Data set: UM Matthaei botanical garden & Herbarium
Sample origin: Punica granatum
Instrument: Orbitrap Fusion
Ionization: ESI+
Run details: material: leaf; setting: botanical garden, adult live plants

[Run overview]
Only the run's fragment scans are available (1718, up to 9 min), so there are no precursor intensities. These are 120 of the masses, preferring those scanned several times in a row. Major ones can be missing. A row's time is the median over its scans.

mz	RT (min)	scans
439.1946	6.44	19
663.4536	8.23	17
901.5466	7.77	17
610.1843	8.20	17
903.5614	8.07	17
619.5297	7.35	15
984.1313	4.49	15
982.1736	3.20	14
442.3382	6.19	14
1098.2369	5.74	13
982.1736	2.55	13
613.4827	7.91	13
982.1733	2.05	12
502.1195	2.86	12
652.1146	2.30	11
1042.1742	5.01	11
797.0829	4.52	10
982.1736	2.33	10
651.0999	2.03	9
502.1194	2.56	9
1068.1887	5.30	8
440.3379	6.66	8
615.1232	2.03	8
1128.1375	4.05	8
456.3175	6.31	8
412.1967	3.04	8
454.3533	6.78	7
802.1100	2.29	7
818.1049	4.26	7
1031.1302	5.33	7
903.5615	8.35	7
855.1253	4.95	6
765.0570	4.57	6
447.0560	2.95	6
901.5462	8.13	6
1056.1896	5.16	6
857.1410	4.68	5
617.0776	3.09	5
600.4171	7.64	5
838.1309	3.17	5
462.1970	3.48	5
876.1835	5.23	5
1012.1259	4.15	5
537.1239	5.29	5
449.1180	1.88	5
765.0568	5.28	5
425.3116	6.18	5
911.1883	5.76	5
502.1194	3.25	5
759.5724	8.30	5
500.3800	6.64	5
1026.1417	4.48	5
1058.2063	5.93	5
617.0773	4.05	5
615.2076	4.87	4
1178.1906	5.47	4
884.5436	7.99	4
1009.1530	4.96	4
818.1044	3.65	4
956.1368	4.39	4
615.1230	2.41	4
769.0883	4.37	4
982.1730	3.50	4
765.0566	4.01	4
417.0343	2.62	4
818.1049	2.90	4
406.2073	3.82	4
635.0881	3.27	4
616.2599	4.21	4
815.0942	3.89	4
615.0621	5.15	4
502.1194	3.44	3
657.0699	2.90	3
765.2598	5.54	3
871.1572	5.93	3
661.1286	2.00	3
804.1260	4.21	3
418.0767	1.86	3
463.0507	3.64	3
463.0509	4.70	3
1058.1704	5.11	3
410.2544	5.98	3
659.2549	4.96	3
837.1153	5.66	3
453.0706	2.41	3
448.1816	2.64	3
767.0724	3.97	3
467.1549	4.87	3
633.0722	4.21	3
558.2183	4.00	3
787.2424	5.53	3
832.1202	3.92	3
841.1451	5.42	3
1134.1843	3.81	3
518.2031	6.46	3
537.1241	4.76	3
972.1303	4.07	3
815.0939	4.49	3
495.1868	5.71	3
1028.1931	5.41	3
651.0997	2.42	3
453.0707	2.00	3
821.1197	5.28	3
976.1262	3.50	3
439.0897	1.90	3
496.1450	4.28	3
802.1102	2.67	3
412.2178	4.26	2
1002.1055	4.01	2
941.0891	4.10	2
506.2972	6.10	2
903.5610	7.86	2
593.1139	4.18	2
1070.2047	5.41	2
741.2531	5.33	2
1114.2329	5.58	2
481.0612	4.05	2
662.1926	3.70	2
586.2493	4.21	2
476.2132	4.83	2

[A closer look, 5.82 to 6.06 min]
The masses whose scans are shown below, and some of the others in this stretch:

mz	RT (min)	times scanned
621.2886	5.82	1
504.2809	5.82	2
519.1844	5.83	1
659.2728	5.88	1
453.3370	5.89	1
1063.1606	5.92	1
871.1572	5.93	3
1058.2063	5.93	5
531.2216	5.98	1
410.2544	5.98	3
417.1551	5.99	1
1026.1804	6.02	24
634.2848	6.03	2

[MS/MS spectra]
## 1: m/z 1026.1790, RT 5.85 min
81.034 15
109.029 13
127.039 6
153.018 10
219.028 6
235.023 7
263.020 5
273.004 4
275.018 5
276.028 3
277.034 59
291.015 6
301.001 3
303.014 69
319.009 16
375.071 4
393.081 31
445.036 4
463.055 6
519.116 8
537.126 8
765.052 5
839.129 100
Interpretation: Ion formula probably C45H40NO27+. Estimated probability 0.81.
Assigned peaks: 839.129 = C38H31O22+ (loss of C7H9NO5); 393.081 = C18H17O10+; 375.071 = C18H15O9+; 277.034 = C13H9O7+; 275.018 = C13H7O7+; 263.020 = C12H7O7+; 235.023 = C11H7O6+; 219.028 = C11H7O5+; 153.018 = C7H5O4+; 109.029 = C6H5O2+; 81.034 = C5H5O+

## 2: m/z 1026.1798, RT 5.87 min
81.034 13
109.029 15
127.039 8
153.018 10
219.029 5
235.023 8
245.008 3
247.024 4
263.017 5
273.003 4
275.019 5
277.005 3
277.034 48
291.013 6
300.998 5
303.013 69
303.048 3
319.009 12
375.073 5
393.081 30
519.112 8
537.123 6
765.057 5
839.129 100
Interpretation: Ion formula probably C45H40NO27+. Estimated probability 0.81. Likely class: Tannins.
Assigned peaks: 839.129 = C38H31O22+ (loss of C7H9NO5); 765.057 = C34H21O21+; 393.081 = C18H17O10+; 375.073 = C18H15O9+; 291.013 = C13H7O8+; 277.034 = C13H9O7+; 275.019 = C13H7O7+; 235.023 = C11H7O6+; 219.029 = C11H7O5+; 153.018 = C7H5O4+; 109.029 = C6H5O2+; 81.034 = C5H5O+

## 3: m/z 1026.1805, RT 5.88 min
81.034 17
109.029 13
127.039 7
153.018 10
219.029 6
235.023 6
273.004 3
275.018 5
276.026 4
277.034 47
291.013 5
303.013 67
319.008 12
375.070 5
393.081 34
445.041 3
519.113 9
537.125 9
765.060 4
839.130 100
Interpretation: Ion formula probably C45H40NO27+. Estimated probability 0.81. Likely class: Tannins.
Assigned peaks: 839.130 = C38H31O22+ (loss of C7H9NO5); 519.113 = C24H23O13+; 393.081 = C18H17O10+; 375.070 = C18H15O9+; 291.013 = C13H7O8+; 277.034 = C13H9O7+; 275.018 = C13H7O7+; 235.023 = C11H7O6+; 219.029 = C11H7O5+; 153.018 = C7H5O4+; 109.029 = C6H5O2+; 81.034 = C5H5O+

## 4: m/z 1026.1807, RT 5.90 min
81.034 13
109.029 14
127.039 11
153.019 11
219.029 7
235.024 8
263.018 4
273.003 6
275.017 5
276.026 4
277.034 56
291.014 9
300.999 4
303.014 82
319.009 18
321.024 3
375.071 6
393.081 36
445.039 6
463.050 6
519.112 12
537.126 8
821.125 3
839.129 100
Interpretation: Ion formula probably C45H40NO27+. Estimated probability 0.81. Likely class: Tannins.
Assigned peaks: 839.129 = C38H31O22+ (loss of C7H9NO5); 519.112 = C24H23O13+; 463.050 = C20H15O13+; 445.039 = C20H13O12+; 393.081 = C18H17O10+; 375.071 = C18H15O9+; 291.014 = C13H7O8+; 277.034 = C13H9O7+; 235.024 = C11H7O6+; 219.029 = C11H7O5+; 153.019 = C7H5O4+; 109.029 = C6H5O2+; 81.034 = C5H5O+

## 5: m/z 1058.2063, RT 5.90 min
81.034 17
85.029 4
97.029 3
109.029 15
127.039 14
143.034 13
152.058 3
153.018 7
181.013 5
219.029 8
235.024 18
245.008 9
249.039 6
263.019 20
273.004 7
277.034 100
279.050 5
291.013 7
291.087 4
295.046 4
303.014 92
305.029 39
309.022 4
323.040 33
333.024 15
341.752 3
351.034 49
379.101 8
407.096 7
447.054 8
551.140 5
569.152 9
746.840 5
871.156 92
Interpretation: Ion C46H44NO28+, likely [M+NH4]+ of C46H40O28; structure open. Estimated probability 0.79. Likely class: Tannins.
Assigned peaks: 871.156 = C39H35O23+ (loss of C7H9NO5); 407.096 = C19H19O10+; 379.101 = C18H19O9+; 351.034 = C15H11O10+; 333.024 = C15H9O9+; 323.040 = C14H11O9+; 305.029 = C14H9O8+; 291.013 = C13H7O8+; 279.050 = C13H11O7+; 277.034 = C13H9O7+; 263.019 = C12H7O7+; 249.039 = C12H9O6+; 235.024 = C11H7O6+; 219.029 = C11H7O5+; 181.013 = C8H5O5+; 153.018 = C7H5O4+; 143.034 = C6H7O4+; 109.029 = C6H5O2+; 81.034 = C5H5O+

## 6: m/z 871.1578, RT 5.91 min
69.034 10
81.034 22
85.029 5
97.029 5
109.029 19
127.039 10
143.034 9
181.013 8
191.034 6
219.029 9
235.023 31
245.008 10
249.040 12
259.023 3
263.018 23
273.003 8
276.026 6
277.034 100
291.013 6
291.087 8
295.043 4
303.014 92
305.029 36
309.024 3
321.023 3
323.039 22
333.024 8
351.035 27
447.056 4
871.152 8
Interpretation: Composition C39H35O23+; not identified further. Estimated probability 0.96. Likely class: Tannins.
Assigned peaks: 871.152 = C39H35O23+ precursor; 447.056 = C20H15O12+; 351.035 = C15H11O10+; 333.024 = C15H9O9+; 323.039 = C14H11O9+; 305.029 = C14H9O8+; 291.087 = C15H15O6+; 291.013 = C13H7O8+; 277.034 = C13H9O7+; 263.018 = C12H7O7+; 249.040 = C12H9O6+; 235.023 = C11H7O6+; 219.029 = C11H7O5+; 191.034 = C10H7O4+; 181.013 = C8H5O5+; 143.034 = C6H7O4+; 109.029 = C6H5O2+; 97.029 = C5H5O2+; 85.029 = C4H5O2+; 81.034 = C5H5O+; 69.034 = C4H5O+

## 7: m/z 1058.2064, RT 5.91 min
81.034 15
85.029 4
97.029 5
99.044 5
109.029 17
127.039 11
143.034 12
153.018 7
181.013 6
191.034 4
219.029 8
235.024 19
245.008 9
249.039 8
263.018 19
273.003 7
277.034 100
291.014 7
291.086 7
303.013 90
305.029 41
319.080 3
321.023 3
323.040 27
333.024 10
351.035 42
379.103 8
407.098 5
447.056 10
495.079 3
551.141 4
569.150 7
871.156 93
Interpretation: Ion C46H44NO28+, likely [M+NH4]+ of C46H40O28; structure open. Estimated probability 0.79. Likely class: Tannins.
Assigned peaks: 871.156 = C39H35O23+ (loss of C7H9NO5); 447.056 = C20H15O12+; 407.098 = C19H19O10+; 379.103 = C18H19O9+; 351.035 = C15H11O10+; 333.024 = C15H9O9+; 323.040 = C14H11O9+; 305.029 = C14H9O8+; 291.086 = C15H15O6+; 291.014 = C13H7O8+; 277.034 = C13H9O7+; 263.018 = C12H7O7+; 249.039 = C12H9O6+; 235.024 = C11H7O6+; 219.029 = C11H7O5+; 181.013 = C8H5O5+; 153.018 = C7H5O4+; 143.034 = C6H7O4+; 109.029 = C6H5O2+; 99.044 = C5H7O2+; 97.029 = C5H5O2+; 85.029 = C4H5O2+; 81.034 = C5H5O+

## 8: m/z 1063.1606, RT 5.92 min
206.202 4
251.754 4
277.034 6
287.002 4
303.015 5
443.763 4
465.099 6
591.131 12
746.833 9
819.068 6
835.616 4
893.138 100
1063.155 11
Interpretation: Elutes with scan 5, and the two masses fit one molecule, C46H40O28, as [M+NH4]+ there and [M+Na]+ here. That would make the ion C46H40NaO28+.
Assigned peaks: 1063.155 = C46H40NaO28+ precursor; 277.034 = C13H9O7+

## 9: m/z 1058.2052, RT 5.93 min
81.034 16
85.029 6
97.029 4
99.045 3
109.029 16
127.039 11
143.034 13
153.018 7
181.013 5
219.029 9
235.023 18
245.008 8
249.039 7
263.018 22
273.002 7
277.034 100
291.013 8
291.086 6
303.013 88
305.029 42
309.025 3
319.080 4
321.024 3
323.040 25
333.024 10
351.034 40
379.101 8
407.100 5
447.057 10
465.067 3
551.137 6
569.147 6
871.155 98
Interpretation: Ion C46H44NO28+, likely [M+NH4]+ of C46H40O28; structure open. Estimated probability 0.79.
Assigned peaks: 871.155 = C39H35O23+ (loss of C7H9NO5); 447.057 = C20H15O12+; 407.100 = C19H19O10+; 379.101 = C18H19O9+; 351.034 = C15H11O10+; 333.024 = C15H9O9+; 323.040 = C14H11O9+; 305.029 = C14H9O8+; 291.086 = C15H15O6+; 291.013 = C13H7O8+; 277.034 = C13H9O7+; 263.018 = C12H7O7+; 249.039 = C12H9O6+; 235.023 = C11H7O6+; 219.029 = C11H7O5+; 181.013 = C8H5O5+; 153.018 = C7H5O4+; 143.034 = C6H7O4+; 109.029 = C6H5O2+; 85.029 = C4H5O2+; 81.034 = C5H5O+

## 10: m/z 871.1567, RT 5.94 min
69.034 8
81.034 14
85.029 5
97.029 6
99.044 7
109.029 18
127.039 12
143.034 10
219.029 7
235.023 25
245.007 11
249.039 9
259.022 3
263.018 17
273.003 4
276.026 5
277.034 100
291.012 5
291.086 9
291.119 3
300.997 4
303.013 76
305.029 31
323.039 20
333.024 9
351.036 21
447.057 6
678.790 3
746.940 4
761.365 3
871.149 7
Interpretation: Ion C39H35O23+, likely [M+H]+ of C39H34O23; structure open. Estimated probability 0.91. Likely class: Tannins.
Assigned peaks: 871.149 = C39H35O23+ precursor; 447.057 = C20H15O12+; 351.036 = C15H11O10+; 333.024 = C15H9O9+; 323.039 = C14H11O9+; 305.029 = C14H9O8+; 291.086 = C15H15O6+; 277.034 = C13H9O7+; 263.018 = C12H7O7+; 249.039 = C12H9O6+; 235.023 = C11H7O6+; 219.029 = C11H7O5+; 143.034 = C6H7O4+; 109.029 = C6H5O2+; 99.044 = C5H7O2+; 97.029 = C5H5O2+; 85.029 = C4H5O2+; 81.034 = C5H5O+; 69.034 = C4H5O+

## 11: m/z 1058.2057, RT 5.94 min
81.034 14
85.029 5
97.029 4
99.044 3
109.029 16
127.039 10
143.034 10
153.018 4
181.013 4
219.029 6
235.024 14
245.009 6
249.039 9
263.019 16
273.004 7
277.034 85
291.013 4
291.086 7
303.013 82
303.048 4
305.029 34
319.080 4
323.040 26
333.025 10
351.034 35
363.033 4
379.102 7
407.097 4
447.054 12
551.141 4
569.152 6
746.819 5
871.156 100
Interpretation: Ion C46H44NO28+, likely [M+NH4]+ of C46H40O28; structure open. Estimated probability 0.79. Likely class: Tannins.
Assigned peaks: 871.156 = C39H35O23+ (loss of C7H9NO5); 447.054 = C20H15O12+; 407.097 = C19H19O10+; 379.102 = C18H19O9+; 351.034 = C15H11O10+; 333.025 = C15H9O9+; 323.040 = C14H11O9+; 305.029 = C14H9O8+; 291.086 = C15H15O6+; 291.013 = C13H7O8+; 277.034 = C13H9O7+; 263.019 = C12H7O7+; 249.039 = C12H9O6+; 235.024 = C11H7O6+; 219.029 = C11H7O5+; 143.034 = C6H7O4+; 109.029 = C6H5O2+; 97.029 = C5H5O2+; 85.029 = C4H5O2+; 81.034 = C5H5O+

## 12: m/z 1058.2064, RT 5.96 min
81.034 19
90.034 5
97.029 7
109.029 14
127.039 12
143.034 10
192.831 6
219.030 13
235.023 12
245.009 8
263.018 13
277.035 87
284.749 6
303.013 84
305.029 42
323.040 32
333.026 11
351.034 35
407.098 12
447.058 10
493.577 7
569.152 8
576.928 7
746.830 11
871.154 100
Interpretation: Ion C46H44NO28+, likely [M+NH4]+ of C46H40O28; structure open. Estimated probability 0.78. Likely class: Tannins.
Assigned peaks: 871.154 = C39H35O23+ (loss of C7H9NO5); 407.098 = C19H19O10+; 351.034 = C15H11O10+; 333.026 = C15H9O9+; 323.040 = C14H11O9+; 305.029 = C14H9O8+; 277.035 = C13H9O7+; 263.018 = C12H7O7+; 235.023 = C11H7O6+; 219.030 = C11H7O5+; 143.034 = C6H7O4+; 109.029 = C6H5O2+; 97.029 = C5H5O2+; 81.034 = C5H5O+

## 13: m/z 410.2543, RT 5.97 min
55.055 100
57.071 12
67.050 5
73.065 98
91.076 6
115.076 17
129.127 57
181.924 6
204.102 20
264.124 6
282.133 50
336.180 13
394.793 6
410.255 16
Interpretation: Ion C22H36NO6+, likely [M+H]+ of C22H35NO6; structure open. Estimated probability 0.73.
Assigned peaks: 410.255 = C22H36NO6+ precursor; 336.180 = C18H26NO5+ (loss of C4H10O); 282.133 = C14H20NO5+ (loss of C8H16O); 264.124 = C14H18NO4+ (loss of C8H18O2); 204.102 = C12H14NO2+; 129.127 = C8H17O+; 115.076 = C6H11O2+; 91.076 = C4H11O2+; 73.065 = C4H9O+; 57.071 = C4H9+; 55.055 = C4H7+

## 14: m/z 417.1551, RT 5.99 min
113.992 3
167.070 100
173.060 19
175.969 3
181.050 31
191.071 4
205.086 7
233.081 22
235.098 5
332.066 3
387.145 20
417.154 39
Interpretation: [M+H-H2O]+ of C22H26O9; best candidate, uncertain: Ciwujiatone, COc1cc(C(=O)C2COC(c3cc(OC)c(O)c(OC)c3)C2CO)cc(OC)c1O. Estimated probability 0.59.
Ranked candidates for C22H26O9 [M+H-H2O]+: Ciwujiatone, COc1cc(C(=O)C2COC(c3cc(OC)c(O)c(OC)c3)C2CO)cc(OC)c1O: 59%; COc1cc(C2OCC3C2COC3(O)c2cc(OC)c(O)c(OC)c2)cc(OC)c1O (in silico): 3%; none of these: 38%
Assigned peaks: 417.154 = C22H25O8+ precursor; 387.145 = C21H23O7+ (loss of CH2O); 235.098 = C13H15O4+ (loss of C9H10O4); 233.081 = C13H13O4+ (loss of C9H12O4); 205.086 = C12H13O3+; 181.050 = C9H9O4+; 173.060 = C11H9O2+; 167.070 = C9H11O3+

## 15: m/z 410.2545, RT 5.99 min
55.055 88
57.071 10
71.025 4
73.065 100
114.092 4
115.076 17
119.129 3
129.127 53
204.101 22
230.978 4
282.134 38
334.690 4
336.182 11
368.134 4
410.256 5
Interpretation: Ion C22H36NO6+, likely [M+H]+ of C22H35NO6; structure open. Estimated probability 0.73.
Assigned peaks: 410.256 = C22H36NO6+ precursor; 336.182 = C18H26NO5+ (loss of C4H10O); 282.134 = C14H20NO5+ (loss of C8H16O); 204.101 = C12H14NO2+; 129.127 = C8H17O+; 115.076 = C6H11O2+; 73.065 = C4H9O+; 57.071 = C4H9+; 55.055 = C4H7+

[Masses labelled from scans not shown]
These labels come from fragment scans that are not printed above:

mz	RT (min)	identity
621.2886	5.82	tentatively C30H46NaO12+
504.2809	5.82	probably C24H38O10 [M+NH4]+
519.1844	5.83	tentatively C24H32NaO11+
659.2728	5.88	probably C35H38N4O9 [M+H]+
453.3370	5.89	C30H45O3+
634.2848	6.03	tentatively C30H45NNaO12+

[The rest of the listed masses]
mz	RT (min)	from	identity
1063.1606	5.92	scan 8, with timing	probably [M+Na]+ of the molecule that gives 1058.2063 (C46H40O28)
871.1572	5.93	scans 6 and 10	probably C39H34O23 [M+H]+
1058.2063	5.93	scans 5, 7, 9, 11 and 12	probably C46H40O28 [M+NH4]+
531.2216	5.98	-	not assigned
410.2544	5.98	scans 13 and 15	probably C22H35NO6 [M+H]+
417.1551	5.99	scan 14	tentatively Ciwujiatone, C22H26O9 [M+H-H2O]+
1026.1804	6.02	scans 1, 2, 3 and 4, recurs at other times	tentatively C45H40NO27+ (perhaps background, or a peak's tail)

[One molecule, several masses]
- At 5.93 min, 2 masses probably come from one molecule, C46H40O28: 1058.2063 [M+NH4]+ and 1063.1606 [M+Na]+.